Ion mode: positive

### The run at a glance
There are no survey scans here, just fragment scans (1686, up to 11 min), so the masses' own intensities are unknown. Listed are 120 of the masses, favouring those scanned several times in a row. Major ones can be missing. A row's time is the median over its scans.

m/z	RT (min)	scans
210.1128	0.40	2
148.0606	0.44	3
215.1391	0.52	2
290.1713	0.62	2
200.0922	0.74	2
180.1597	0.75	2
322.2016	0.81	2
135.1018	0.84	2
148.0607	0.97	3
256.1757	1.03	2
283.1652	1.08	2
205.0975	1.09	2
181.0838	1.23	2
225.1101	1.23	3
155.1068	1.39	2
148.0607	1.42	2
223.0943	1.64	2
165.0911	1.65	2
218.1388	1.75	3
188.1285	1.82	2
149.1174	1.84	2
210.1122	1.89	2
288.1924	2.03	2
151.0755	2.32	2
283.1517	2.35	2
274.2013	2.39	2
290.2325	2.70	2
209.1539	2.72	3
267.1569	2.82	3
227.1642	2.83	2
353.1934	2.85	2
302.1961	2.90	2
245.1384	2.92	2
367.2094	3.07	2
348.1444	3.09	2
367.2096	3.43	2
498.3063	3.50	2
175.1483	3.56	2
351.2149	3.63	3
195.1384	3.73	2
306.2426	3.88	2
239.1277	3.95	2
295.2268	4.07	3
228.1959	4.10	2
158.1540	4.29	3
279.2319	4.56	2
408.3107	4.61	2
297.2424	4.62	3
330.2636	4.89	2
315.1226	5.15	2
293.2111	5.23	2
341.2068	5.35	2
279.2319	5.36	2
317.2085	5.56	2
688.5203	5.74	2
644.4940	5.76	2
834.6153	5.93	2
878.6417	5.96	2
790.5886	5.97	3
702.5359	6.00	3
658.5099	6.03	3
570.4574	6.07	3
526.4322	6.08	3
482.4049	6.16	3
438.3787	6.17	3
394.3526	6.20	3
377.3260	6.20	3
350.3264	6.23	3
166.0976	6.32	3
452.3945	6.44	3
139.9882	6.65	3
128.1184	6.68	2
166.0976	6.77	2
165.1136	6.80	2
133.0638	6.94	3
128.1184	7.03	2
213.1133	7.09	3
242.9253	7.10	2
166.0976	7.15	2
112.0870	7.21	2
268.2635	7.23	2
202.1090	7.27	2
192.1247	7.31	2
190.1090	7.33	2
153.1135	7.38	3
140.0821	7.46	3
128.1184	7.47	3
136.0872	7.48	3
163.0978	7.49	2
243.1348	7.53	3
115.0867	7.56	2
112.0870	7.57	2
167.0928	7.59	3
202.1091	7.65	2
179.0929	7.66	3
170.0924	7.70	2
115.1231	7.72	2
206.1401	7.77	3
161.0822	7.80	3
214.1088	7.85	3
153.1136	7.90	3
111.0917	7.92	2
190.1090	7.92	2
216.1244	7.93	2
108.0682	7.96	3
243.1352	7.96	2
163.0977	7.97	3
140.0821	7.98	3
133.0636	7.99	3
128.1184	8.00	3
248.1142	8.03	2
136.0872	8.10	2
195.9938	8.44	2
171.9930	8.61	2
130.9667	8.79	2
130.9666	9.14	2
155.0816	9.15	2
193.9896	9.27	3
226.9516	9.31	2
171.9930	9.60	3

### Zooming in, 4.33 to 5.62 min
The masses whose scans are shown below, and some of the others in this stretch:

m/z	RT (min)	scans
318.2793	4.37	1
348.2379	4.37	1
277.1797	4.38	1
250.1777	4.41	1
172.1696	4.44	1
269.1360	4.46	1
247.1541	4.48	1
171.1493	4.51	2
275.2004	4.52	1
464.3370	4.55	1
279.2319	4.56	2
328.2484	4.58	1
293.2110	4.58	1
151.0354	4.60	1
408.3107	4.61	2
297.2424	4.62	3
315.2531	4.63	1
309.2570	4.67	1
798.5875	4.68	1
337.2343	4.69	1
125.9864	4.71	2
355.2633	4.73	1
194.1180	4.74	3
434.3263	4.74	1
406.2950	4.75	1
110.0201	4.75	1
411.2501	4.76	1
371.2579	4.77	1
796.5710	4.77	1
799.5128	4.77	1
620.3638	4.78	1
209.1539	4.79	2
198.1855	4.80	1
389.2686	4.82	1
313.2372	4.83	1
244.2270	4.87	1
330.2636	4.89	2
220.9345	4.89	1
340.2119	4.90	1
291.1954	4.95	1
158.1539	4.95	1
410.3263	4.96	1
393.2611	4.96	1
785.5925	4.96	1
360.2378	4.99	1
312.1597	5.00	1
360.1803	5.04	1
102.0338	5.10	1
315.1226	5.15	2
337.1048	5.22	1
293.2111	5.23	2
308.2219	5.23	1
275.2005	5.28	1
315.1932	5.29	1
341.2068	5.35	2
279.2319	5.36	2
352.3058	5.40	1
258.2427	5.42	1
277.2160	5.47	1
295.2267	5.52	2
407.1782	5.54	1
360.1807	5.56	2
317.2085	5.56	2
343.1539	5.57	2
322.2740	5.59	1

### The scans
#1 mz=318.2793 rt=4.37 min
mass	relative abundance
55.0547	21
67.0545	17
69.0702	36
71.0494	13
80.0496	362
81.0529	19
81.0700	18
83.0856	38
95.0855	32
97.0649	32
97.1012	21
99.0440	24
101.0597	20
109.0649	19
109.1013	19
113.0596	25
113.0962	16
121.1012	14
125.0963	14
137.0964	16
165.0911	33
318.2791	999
Ion formula C21H36NO+; adduct and structure open. (p = 0.97).
Fragment ions:
- m/z 55.0547 C4H7+
- m/z 67.0545 C5H7+
- m/z 69.0702 C5H9+
- m/z 80.0496 C5H6N+
- m/z 81.0700 C6H9+
- m/z 83.0856 C6H11+
- m/z 95.0855 C7H11+
- m/z 97.0649 C6H9O+
- m/z 97.1012 C7H13+
- m/z 109.0649 C7H9O+
- m/z 109.1013 C8H13+
- m/z 113.0962 C7H13O+
- m/z 137.0964 C9H13O+
- m/z 318.2791 C21H36NO+ precursor
Structure candidates for C21H36NO [M]+, most likely first:
- 16-pyridin-1-ium-1-ylhexadecanal, O=CCCCCCCCCCCCCCCC[n+]1ccccc1 (0.06)
- CC(=O)CCCCCCCCCCCCCC[n+]1ccccc1 (in silico) (0.05)
- something else (0.89)

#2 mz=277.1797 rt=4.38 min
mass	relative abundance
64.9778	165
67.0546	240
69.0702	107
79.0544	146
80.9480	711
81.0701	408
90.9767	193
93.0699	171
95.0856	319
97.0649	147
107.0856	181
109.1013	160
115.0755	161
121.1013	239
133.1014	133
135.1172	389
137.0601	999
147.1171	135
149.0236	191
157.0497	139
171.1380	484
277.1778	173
Ion formula C17H25O3+; adduct and structure open. (p = 0.91).
Fragment ions:
- m/z 67.0546 C5H7+
- m/z 69.0702 C5H9+
- m/z 79.0544 C6H7+
- m/z 81.0701 C6H9+
- m/z 93.0699 C7H9+
- m/z 95.0856 C7H11+
- m/z 97.0649 C6H9O+
- m/z 107.0856 C8H11+
- m/z 109.1013 C8H13+
- m/z 115.0755 C6H11O2+
- m/z 121.1013 C9H13+
- m/z 133.1014 C10H13+
- m/z 135.1172 C10H15+
- m/z 137.0601 C8H9O2+
- m/z 147.1171 C11H15+
- m/z 149.0236 C8H5O3+
- m/z 171.1380 C10H19O2+
- m/z 277.1778 C17H25O3+ precursor

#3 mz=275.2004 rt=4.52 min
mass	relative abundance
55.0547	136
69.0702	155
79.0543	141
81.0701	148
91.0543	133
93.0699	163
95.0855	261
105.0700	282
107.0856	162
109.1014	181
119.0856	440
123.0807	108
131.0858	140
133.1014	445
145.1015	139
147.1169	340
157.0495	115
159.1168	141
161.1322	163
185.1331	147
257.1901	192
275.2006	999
Ion formula C18H27O2+; adduct and structure open. (p = 1.00).
Fragment ions:
- m/z 55.0547 C4H7+
- m/z 69.0702 C5H9+
- m/z 79.0543 C6H7+
- m/z 81.0701 C6H9+
- m/z 91.0543 C7H7+
- m/z 93.0699 C7H9+
- m/z 95.0855 C7H11+
- m/z 105.0700 C8H9+
- m/z 107.0856 C8H11+
- m/z 109.1014 C8H13+
- m/z 119.0856 C9H11+
- m/z 123.0807 C8H11O+
- m/z 131.0858 C10H11+
- m/z 133.1014 C10H13+
- m/z 145.1015 C11H13+
- m/z 147.1169 C11H15+
- m/z 159.1168 C12H15+
- m/z 161.1322 C12H17+
- m/z 185.1331 C14H17+
- m/z 257.1901 C18H25O+
- m/z 275.2006 C18H27O2+ precursor

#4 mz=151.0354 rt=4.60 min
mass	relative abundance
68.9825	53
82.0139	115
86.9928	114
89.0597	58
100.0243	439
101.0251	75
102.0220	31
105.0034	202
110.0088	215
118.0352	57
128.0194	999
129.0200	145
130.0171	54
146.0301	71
Reads as magnesium adduct ion (MgC5H7N2O2+). (p = 0.79)

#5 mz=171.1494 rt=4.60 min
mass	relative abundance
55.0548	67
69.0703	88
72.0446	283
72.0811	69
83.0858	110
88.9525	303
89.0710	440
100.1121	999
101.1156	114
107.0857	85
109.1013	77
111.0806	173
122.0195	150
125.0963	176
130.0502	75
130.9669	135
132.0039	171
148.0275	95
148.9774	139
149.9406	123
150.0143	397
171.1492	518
C9H19N2O+; most likely C9H18N2O as [M+H]+. No structure assigned. (p = 0.82).
Fragment ions:
- m/z 55.0548 C4H7+
- m/z 69.0703 C5H9+
- m/z 72.0446 C3H6NO+
- m/z 72.0811 C4H10N+
- m/z 83.0858 C6H11+
- m/z 89.0710 C3H9N2O+
- m/z 100.1121 C6H14N+
- m/z 107.0857 C8H11+
- m/z 109.1013 C8H13+
- m/z 111.0806 C7H11O+
- m/z 125.0963 C8H13O+
- m/z 171.1492 C9H19N2O+ precursor

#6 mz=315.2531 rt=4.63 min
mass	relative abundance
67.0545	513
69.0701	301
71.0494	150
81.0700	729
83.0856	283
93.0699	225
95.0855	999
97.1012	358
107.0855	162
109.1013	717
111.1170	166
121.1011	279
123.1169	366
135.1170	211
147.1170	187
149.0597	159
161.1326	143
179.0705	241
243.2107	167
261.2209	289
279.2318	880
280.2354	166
C18H35O4+; most likely C18H34O4 as [M+H]+. No structure assigned. (p = 0.89).
Fragment ions:
- m/z 67.0545 C5H7+
- m/z 69.0701 C5H9+
- m/z 71.0494 C4H7O+
- m/z 81.0700 C6H9+
- m/z 83.0856 C6H11+
- m/z 93.0699 C7H9+
- m/z 95.0855 C7H11+
- m/z 97.1012 C7H13+
- m/z 107.0855 C8H11+
- m/z 109.1013 C8H13+
- m/z 111.1170 C8H15+
- m/z 121.1011 C9H13+
- m/z 123.1169 C9H15+
- m/z 135.1170 C10H15+
- m/z 147.1170 C11H15+
- m/z 161.1326 C12H17+
- m/z 243.2107 C18H27+
- m/z 261.2209 C18H29O+
- m/z 279.2318 C18H31O2+

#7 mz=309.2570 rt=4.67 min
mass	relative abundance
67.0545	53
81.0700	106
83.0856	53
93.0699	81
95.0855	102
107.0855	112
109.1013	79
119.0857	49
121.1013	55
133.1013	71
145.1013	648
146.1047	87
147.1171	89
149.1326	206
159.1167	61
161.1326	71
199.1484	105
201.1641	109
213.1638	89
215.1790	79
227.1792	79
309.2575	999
Ion formula probably C23H33+. (p = 0.58).
Fragment ions:
- m/z 67.0545 C5H7+
- m/z 81.0700 C6H9+
- m/z 83.0856 C6H11+
- m/z 93.0699 C7H9+
- m/z 95.0855 C7H11+
- m/z 107.0855 C8H11+
- m/z 109.1013 C8H13+
- m/z 119.0857 C9H11+
- m/z 121.1013 C9H13+
- m/z 133.1013 C10H13+
- m/z 145.1013 C11H13+
- m/z 147.1171 C11H15+
- m/z 149.1326 C11H17+
- m/z 159.1167 C12H15+
- m/z 161.1326 C12H17+
- m/z 199.1484 C15H19+
- m/z 201.1641 C15H21+
- m/z 213.1638 C16H21+
- m/z 215.1790 C16H23+
- m/z 227.1792 C17H23+
- m/z 309.2575 C23H33+ precursor

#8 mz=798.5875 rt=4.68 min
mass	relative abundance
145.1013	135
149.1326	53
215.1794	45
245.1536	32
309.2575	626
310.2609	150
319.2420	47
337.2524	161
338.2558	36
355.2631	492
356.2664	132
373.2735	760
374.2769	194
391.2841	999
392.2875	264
[2M+NH4]+ of C24H38O4; probably 12-Ketolithocholic acid, CC(CCC(=O)O)C1CCC2C3CCC4CC(O)CCC4(C)C3CC(=O)C12C or a near isomer. This ion alone may not settle the call. (p = 0.75).
Fragment ions:
- m/z 145.1013 C11H13+
- m/z 149.1326 C11H17+
- m/z 215.1794 C16H23+
- m/z 309.2575 C23H33+
- m/z 319.2420 C24H31+
- m/z 337.2524 C24H33O+
- m/z 355.2631 C24H35O2+
- m/z 373.2735 C24H37O3+
- m/z 391.2841 C24H39O4+

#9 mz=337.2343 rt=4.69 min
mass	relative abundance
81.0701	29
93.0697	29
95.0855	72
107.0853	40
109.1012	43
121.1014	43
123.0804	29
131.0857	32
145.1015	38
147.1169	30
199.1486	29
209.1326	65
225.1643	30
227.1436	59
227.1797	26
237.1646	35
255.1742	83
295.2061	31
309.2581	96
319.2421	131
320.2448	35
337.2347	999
Comes out with scan 6, and the two masses fit one molecule, C18H34O4, as [M+H]+ there and [M+Na]+ here. So this ion is probably C18H34NaO4+.

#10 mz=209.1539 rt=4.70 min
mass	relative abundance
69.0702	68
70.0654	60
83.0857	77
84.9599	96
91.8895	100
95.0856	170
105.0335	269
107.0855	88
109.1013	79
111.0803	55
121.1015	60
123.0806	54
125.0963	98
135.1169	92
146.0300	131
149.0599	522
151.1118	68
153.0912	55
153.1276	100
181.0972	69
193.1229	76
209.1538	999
Losses from the precursor: C4H8 to 153.0912. Fragments with one fitting formula: 153.1276 C10H17O+, 153.0912 C9H13O2+, 151.1118 C10H15O+, 135.1169 C10H15+, 125.0963 C8H13O+, 123.0806 C8H11O+, 121.1015 C9H13+, 111.0803 C7H11O+, 109.1013 C8H13+, 107.0855 C8H11+, 95.0856 C7H11+, 83.0857 C6H11+, 69.0702 C5H9+.

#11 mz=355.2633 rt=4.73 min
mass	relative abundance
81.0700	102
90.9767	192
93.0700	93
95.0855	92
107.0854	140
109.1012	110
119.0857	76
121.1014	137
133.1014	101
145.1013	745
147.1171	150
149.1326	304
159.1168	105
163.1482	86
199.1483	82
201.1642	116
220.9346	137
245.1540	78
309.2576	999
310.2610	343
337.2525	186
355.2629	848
Elutes with scan 8, and together they fit one molecule, C24H38O4, as [2M+NH4]+ there and [M+H-2H2O]+ here. [M+H-2H2O]+ of C24H38O4; best candidate, uncertain: 12-Ketolithocholic acid, CC(CCC(=O)O)C1CCC2C3CCC4CC(O)CCC4(C)C3CC(=O)C12C. (p = 0.70).
Fragment ions:
- m/z 81.0700 C6H9+
- m/z 93.0700 C7H9+
- m/z 95.0855 C7H11+
- m/z 107.0854 C8H11+
- m/z 109.1012 C8H13+
- m/z 119.0857 C9H11+
- m/z 121.1014 C9H13+
- m/z 133.1014 C10H13+
- m/z 145.1013 C11H13+
- m/z 147.1171 C11H15+
- m/z 149.1326 C11H17+
- m/z 159.1168 C12H15+
- m/z 163.1482 C12H19+
- m/z 199.1483 C15H19+
- m/z 201.1642 C15H21+
- m/z 245.1540 C16H21O2+
- m/z 309.2576 C23H33+
- m/z 337.2525 C24H33O+
- m/z 355.2629 C24H35O2+ precursor
Structure candidates for C24H38O4 [M+H-2H2O]+, most likely first:
- 12-Ketolithocholic acid, CC(CCC(=O)O)C1CCC2C3CCC4CC(O)CCC4(C)C3CC(=O)C12C (0.70)
- something else (0.30)

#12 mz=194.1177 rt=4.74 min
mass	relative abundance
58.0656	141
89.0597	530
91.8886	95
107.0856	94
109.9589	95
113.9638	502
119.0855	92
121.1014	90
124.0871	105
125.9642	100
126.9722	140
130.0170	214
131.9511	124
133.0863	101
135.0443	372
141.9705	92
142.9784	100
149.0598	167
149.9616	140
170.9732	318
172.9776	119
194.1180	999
Ion formula probably C11H16NO2+. This scan alone may not settle the call.

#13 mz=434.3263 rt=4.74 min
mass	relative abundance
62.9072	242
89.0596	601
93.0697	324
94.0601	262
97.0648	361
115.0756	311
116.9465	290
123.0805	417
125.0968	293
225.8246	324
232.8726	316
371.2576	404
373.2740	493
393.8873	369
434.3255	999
Ion formula probably C26H44NO4+. (p = 0.75).
Fragment ions:
- m/z 93.0697 C7H9+
- m/z 97.0648 C6H9O+
- m/z 115.0756 C6H11O2+
- m/z 123.0805 C8H11O+
- m/z 125.0968 C8H13O+
- m/z 371.2576 C24H35O3+
- m/z 373.2740 C24H37O3+
- m/z 434.3255 C26H44NO4+ precursor
Structure candidates for C26H40O4 [M+NH4]+, most likely first:
- CCC1C2=CC(=O)CCC2(C)C2CCC3(C)C(C(C)COC(C)=O)CCC3C2C1O (0.10)
- CCCCCCC(=O)OC1CCC2C3CC(O)C4=CC(=O)CCC4(C)C3CCC12C (0.05)
- CCCCOC(=O)OC1CCC2C3C(CC)CC4=CC(=O)CCC4(C)C3CCC12C (0.04)
- something else (0.81)

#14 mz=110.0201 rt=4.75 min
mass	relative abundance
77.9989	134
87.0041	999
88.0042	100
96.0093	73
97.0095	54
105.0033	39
Reads as inorganic or metal-containing ion. This scan alone may not settle the call. (p = 0.89)

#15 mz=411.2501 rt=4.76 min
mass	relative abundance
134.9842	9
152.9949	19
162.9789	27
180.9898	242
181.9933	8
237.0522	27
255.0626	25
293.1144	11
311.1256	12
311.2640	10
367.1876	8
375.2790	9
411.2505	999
C24H36NaO4+; most likely C24H36O4 as [M+Na]+. No structure assigned. This ion alone may not settle the call. (p = 0.92).
Fragment ions:
- m/z 255.0626 C13H12NaO4+
- m/z 311.1256 C17H20NaO4+
- m/z 411.2505 C24H36NaO4+ precursor

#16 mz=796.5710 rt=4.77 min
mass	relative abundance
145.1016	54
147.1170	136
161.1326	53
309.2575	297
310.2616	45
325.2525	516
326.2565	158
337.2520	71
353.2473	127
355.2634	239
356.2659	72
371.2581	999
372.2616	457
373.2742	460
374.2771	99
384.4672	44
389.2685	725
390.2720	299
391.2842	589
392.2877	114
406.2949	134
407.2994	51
Ion formula probably C48H78NO8+. (p = 0.61).
Fragment ions:
- m/z 145.1016 C11H13+
- m/z 147.1170 C11H15+
- m/z 161.1326 C12H17+
- m/z 309.2575 C23H33+
- m/z 325.2525 C23H33O+
- m/z 337.2520 C24H33O+
- m/z 353.2473 C24H33O2+
- m/z 355.2634 C24H35O2+
- m/z 371.2581 C24H35O3+
- m/z 373.2742 C24H37O3+
- m/z 389.2685 C24H37O4+
- m/z 391.2842 C24H39O4+
- m/z 406.2949 C24H40NO4+
Structure candidates for C48H74O8 [M+NH4]+, most likely first:
- CC(CCC(=O)O)C1CCC2C3CCC4CC(OC(=O)CCC(C)C5CCC6C7C(O)CC8CC(O)CCC8(C)C7CC(=O)C56C)CCC4(C)C3CC(=O)C12C (in silico) (0.13)
- something else (0.87)

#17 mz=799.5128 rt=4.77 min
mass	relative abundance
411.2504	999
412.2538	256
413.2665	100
Comes out with scan 15, and together they fit one molecule, C24H36O4, as [M+Na]+ there and [2M+Na]+ here. So this ion is probably C48H72NaO8+.
Fragment ions:
- m/z 411.2504 C24H36NaO4+
- m/z 413.2665 C24H38NaO4+

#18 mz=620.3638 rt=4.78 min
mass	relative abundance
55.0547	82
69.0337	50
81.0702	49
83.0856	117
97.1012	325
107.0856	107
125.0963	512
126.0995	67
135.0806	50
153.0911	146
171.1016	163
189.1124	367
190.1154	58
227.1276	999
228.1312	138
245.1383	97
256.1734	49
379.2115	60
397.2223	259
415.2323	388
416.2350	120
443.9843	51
Ion formula probably C30H54NO12+.
Fragment ions:
- m/z 55.0547 C4H7+
- m/z 69.0337 C4H5O+
- m/z 81.0702 C6H9+
- m/z 83.0856 C6H11+
- m/z 97.1012 C7H13+
- m/z 107.0856 C8H11+
- m/z 125.0963 C8H13O+
- m/z 135.0806 C9H11O+
- m/z 153.0911 C9H13O2+
- m/z 171.1016 C9H15O3+
- m/z 189.1124 C9H17O4+
- m/z 227.1276 C12H19O4+
- m/z 245.1383 C12H21O5+
- m/z 397.2223 C21H33O7+
- m/z 415.2323 C21H35O8+

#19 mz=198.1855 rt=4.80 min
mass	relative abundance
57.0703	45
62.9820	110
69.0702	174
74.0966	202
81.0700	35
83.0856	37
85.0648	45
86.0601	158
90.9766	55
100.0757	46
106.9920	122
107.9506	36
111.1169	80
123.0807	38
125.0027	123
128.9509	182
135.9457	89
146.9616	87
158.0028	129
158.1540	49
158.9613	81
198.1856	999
Ion formula C12H24NO+; adduct and structure open. This scan alone may not settle the call.

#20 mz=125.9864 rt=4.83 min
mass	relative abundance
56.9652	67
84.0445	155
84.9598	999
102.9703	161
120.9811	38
Reads as calcium adduct ion (CaC3H4NO2+). (p = 0.65)

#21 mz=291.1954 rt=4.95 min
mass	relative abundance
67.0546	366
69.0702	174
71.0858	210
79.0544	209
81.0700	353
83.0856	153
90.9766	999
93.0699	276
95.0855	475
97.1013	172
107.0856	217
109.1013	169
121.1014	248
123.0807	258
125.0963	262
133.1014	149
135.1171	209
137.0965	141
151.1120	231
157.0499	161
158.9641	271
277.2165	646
Ion formula C18H27O3+; adduct and structure open. (p = 0.93).
Fragment ions:
- m/z 67.0546 C5H7+
- m/z 69.0702 C5H9+
- m/z 71.0858 C5H11+
- m/z 79.0544 C6H7+
- m/z 81.0700 C6H9+
- m/z 83.0856 C6H11+
- m/z 93.0699 C7H9+
- m/z 95.0855 C7H11+
- m/z 97.1013 C7H13+
- m/z 107.0856 C8H11+
- m/z 109.1013 C8H13+
- m/z 121.1014 C9H13+
- m/z 123.0807 C8H11O+
- m/z 125.0963 C8H13O+
- m/z 133.1014 C10H13+
- m/z 135.1171 C10H15+
- m/z 137.0965 C9H13O+
- m/z 151.1120 C10H15O+

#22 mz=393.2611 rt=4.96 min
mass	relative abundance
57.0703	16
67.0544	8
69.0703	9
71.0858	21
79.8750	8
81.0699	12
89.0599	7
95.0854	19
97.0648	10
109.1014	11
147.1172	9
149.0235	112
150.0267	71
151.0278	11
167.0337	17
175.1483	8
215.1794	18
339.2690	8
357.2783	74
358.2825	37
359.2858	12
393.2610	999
Ion formula probably C21H38NaO5+. This ion alone may not settle the call.

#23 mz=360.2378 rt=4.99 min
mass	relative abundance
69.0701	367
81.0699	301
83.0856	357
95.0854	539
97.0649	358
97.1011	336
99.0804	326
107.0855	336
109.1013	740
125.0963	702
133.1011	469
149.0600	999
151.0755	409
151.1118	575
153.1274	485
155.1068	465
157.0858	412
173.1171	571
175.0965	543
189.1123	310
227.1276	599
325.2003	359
Ion formula probably C18H34NO6+. (p = 0.77).
Fragment ions:
- m/z 69.0701 C5H9+
- m/z 81.0699 C6H9+
- m/z 83.0856 C6H11+
- m/z 95.0854 C7H11+
- m/z 97.0649 C6H9O+
- m/z 97.1011 C7H13+
- m/z 99.0804 C6H11O+
- m/z 107.0855 C8H11+
- m/z 109.1013 C8H13+
- m/z 125.0963 C8H13O+
- m/z 133.1011 C10H13+
- m/z 149.0600 C9H9O2+
- m/z 151.0755 C9H11O2+
- m/z 151.1118 C10H15O+
- m/z 153.1274 C10H17O+
- m/z 155.1068 C9H15O2+
- m/z 157.0858 C8H13O3+
- m/z 173.1171 C9H17O3+
- m/z 175.0965 C8H15O4+
- m/z 189.1123 C9H17O4+
- m/z 227.1276 C12H19O4+
- m/z 325.2003 C18H29O5+

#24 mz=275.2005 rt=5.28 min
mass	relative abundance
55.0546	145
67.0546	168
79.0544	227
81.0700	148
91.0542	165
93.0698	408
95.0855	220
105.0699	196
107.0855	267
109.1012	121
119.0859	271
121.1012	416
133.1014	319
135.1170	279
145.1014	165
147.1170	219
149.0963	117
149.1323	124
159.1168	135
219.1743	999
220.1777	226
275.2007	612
Ion formula C18H27O2+; adduct and structure open. This scan alone may not settle the call. (p = 0.98).
Fragment ions:
- m/z 55.0546 C4H7+
- m/z 67.0546 C5H7+
- m/z 79.0544 C6H7+
- m/z 81.0700 C6H9+
- m/z 91.0542 C7H7+
- m/z 93.0698 C7H9+
- m/z 95.0855 C7H11+
- m/z 105.0699 C8H9+
- m/z 107.0855 C8H11+
- m/z 109.1012 C8H13+
- m/z 119.0859 C9H11+
- m/z 121.1012 C9H13+
- m/z 133.1014 C10H13+
- m/z 135.1170 C10H15+
- m/z 145.1014 C11H13+
- m/z 147.1170 C11H15+
- m/z 149.0963 C10H13O+
- m/z 149.1323 C11H17+
- m/z 159.1168 C12H15+
- m/z 219.1743 C15H23O+
- m/z 275.2007 C18H27O2+ precursor

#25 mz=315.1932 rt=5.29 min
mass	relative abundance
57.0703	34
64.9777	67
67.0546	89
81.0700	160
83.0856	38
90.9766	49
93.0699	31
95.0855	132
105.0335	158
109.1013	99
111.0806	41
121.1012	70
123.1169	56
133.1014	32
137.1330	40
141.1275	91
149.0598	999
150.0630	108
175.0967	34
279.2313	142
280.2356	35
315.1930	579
Ion formula C18H28NaO3+; adduct and structure open. This ion alone may not settle the call. (p = 0.98).
Fragment ions:
- m/z 67.0546 C5H7+
- m/z 81.0700 C6H9+
- m/z 95.0855 C7H11+
- m/z 105.0335 C7H5O+
- m/z 109.1013 C8H13+
- m/z 111.0806 C7H11O+
- m/z 121.1012 C9H13+
- m/z 123.1169 C9H15+
- m/z 141.1275 C9H17O+
- m/z 149.0598 C9H9O2+
- m/z 315.1930 C18H28NaO3+ precursor

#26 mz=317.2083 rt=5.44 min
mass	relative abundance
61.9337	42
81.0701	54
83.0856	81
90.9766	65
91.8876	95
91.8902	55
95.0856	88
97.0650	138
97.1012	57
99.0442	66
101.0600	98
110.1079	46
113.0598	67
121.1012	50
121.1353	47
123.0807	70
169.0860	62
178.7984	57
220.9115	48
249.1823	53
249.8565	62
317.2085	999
Ion formula C18H30NaO3+; adduct and structure open. This ion alone may not settle the call. (p = 0.94).
Fragment ions:
- m/z 81.0701 C6H9+
- m/z 83.0856 C6H11+
- m/z 95.0856 C7H11+
- m/z 97.0650 C6H9O+
- m/z 97.1012 C7H13+
- m/z 99.0442 C5H7O2+
- m/z 101.0600 C5H9O2+
- m/z 113.0598 C6H9O2+
- m/z 121.1012 C9H13+
- m/z 123.0807 C8H11O+
- m/z 169.0860 C9H13O3+
- m/z 249.1823 C14H26NaO2+
- m/z 317.2085 C18H30NaO3+ precursor

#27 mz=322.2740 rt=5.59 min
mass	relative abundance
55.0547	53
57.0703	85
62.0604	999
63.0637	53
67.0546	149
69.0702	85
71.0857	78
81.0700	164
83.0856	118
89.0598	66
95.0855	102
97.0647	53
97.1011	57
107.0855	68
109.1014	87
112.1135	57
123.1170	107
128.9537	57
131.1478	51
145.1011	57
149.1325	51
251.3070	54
Level 3: NAE 18:3 | C20H35NO2 | [M+H]+.
Fragment ions:
- m/z 55.0547 C4H7+
- m/z 57.0703 C4H9+
- m/z 62.0604 C2H8NO+
- m/z 67.0546 C5H7+
- m/z 69.0702 C5H9+
- m/z 71.0857 C5H11+
- m/z 81.0700 C6H9+
- m/z 83.0856 C6H11+
- m/z 95.0855 C7H11+
- m/z 97.0647 C6H9O+
- m/z 97.1011 C7H13+
- m/z 107.0855 C8H11+
- m/z 109.1014 C8H13+
- m/z 123.1170 C9H15+
- m/z 145.1011 C11H13+
- m/z 149.1325 C11H17+

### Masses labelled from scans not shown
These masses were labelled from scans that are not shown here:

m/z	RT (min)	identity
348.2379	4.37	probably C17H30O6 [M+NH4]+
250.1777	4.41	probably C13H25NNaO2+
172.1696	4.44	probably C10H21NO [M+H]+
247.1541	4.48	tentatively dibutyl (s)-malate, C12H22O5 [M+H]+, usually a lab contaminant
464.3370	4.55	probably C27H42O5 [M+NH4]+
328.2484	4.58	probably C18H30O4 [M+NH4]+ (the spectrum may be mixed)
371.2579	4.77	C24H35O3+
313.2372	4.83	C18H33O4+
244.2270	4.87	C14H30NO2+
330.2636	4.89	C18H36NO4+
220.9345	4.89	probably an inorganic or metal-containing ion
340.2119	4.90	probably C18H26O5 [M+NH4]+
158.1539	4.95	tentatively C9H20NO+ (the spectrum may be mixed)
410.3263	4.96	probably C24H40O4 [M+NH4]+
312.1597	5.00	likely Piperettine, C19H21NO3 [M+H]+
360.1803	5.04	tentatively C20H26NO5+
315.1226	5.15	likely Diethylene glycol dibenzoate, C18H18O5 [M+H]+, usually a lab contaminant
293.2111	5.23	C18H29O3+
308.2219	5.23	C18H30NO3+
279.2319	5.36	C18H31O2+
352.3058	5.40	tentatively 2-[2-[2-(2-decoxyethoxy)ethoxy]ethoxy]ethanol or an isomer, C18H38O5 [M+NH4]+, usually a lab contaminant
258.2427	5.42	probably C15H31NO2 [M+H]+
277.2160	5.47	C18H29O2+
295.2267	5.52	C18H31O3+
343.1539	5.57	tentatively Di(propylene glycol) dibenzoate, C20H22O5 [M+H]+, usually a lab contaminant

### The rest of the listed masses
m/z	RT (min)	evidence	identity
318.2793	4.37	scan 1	C21H36NO+
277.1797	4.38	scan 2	C17H25O3+
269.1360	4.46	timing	probably [M+Na]+ of the molecule that gives 247.1541 (tentatively dibutyl (s)-malate), usually a lab contaminant
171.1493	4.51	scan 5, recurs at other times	probably C9H18N2O [M+H]+ (perhaps background, or a peak's tail)
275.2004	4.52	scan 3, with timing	probably [M+H-2H2O]+ of the molecule that gives 328.2484 (C18H30O4)
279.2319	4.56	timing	probably [M+H-2H2O]+ of the molecule that gives 315.2531 (C18H34O4)
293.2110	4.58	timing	probably [M+H-H2O]+ of the molecule that gives 328.2484 (C18H30O4)
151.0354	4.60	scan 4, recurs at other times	probably a magnesium adduct ion (perhaps background, or a peak's tail)
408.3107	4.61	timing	probably [M+NH4]+ of the molecule that gives 798.5875 (likely 12-Ketolithocholic acid or an isomer)
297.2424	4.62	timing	probably [M+H-H2O]+ of the molecule that gives 315.2531 (C18H34O4)
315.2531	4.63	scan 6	probably C18H34O4 [M+H]+
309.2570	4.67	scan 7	tentatively C23H33+
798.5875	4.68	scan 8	likely 12-Ketolithocholic acid or an isomer, C24H38O4 [2M+NH4]+
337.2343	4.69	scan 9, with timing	probably [M+Na]+ of the molecule that gives 315.2531 (C18H34O4)
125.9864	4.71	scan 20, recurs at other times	probably a calcium adduct ion (perhaps background, or a peak's tail)
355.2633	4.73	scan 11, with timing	probably [M+H-2H2O]+ of the molecule that gives 798.5875 (likely 12-Ketolithocholic acid or an isomer)
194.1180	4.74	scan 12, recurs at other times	tentatively C11H16NO2+ (perhaps background, or a peak's tail)
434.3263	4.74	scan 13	tentatively C26H44NO4+
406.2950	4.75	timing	probably [M+NH4]+ of the molecule that gives 411.2501 (C24H36O4)
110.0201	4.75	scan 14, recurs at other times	probably an inorganic or metal-containing ion (perhaps background, or a peak's tail)
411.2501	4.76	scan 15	probably C24H36O4 [M+Na]+
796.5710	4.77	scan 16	tentatively C48H78NO8+
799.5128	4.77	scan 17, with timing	probably [2M+Na]+ of the molecule that gives 411.2501 (C24H36O4)
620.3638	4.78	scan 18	tentatively C30H54NO12+
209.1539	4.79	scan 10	unknown
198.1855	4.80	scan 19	probably C12H24NO+
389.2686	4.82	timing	probably [M+H]+ of the molecule that gives 411.2501 (C24H36O4)
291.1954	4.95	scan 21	C18H27O3+
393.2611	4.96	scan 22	tentatively C21H38NaO5+
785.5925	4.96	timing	probably [2M+H]+ of the molecule that gives 410.3263 (C24H40O4)
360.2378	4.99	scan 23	tentatively C18H34NO6+
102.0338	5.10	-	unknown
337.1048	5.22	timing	probably [M+Na]+ of the molecule that gives 315.1226 (likely Diethylene glycol dibenzoate), usually a lab contaminant
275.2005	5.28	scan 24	probably C18H27O2+
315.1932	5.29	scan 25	probably C18H28NaO3+
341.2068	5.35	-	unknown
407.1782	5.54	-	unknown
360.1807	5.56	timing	probably [M+NH4]+ of the molecule that gives 343.1539 (tentatively Di(propylene glycol) dibenzoate), usually a lab contaminant
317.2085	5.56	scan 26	probably C18H30NaO3+
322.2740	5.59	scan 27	NAE 18:3, C20H35NO2 [M+H]+

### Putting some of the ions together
- At 4.48 min, 2 masses probably come from one molecule, tentatively dibutyl (s)-malate (C12H22O5), usually a lab contaminant: 247.1541 [M+H]+ and 269.1360 [M+Na]+.
- At 4.58 min, 3 masses probably come from one molecule, C18H30O4: 328.2484 [M+NH4]+, 293.2110 [M+H-H2O]+ and 275.2004 [M+H-2H2O]+.
- At 4.63 min, 4 masses probably come from one molecule, C18H34O4: 315.2531 [M+H]+, 337.2343 [M+Na]+, 297.2424 [M+H-H2O]+ and 279.2319 [M+H-2H2O]+.
- At 4.68 min, 3 masses probably come from one molecule, likely 12-Ketolithocholic acid or an isomer (C24H38O4): 798.5875 [2M+NH4]+, 408.3107 [M+NH4]+ and 355.2633 [M+H-2H2O]+.
- At 4.76 min, 4 masses probably come from one molecule, C24H36O4: 411.2501 [M+Na]+, 389.2686 [M+H]+, 406.2950 [M+NH4]+ and 799.5128 [2M+Na]+.
- At 4.96 min, 2 masses probably come from one molecule, C24H40O4: 410.3263 [M+NH4]+ and 785.5925 [2M+H]+.
- At 5.15 min, 2 masses probably come from one molecule, likely Diethylene glycol dibenzoate (C18H18O5), usually a lab contaminant: 315.1226 [M+H]+ and 337.1048 [M+Na]+.
- At 5.57 min, 2 masses probably come from one molecule, tentatively Di(propylene glycol) dibenzoate (C20H22O5), usually a lab contaminant: 343.1539 [M+H]+ and 360.1807 [M+NH4]+.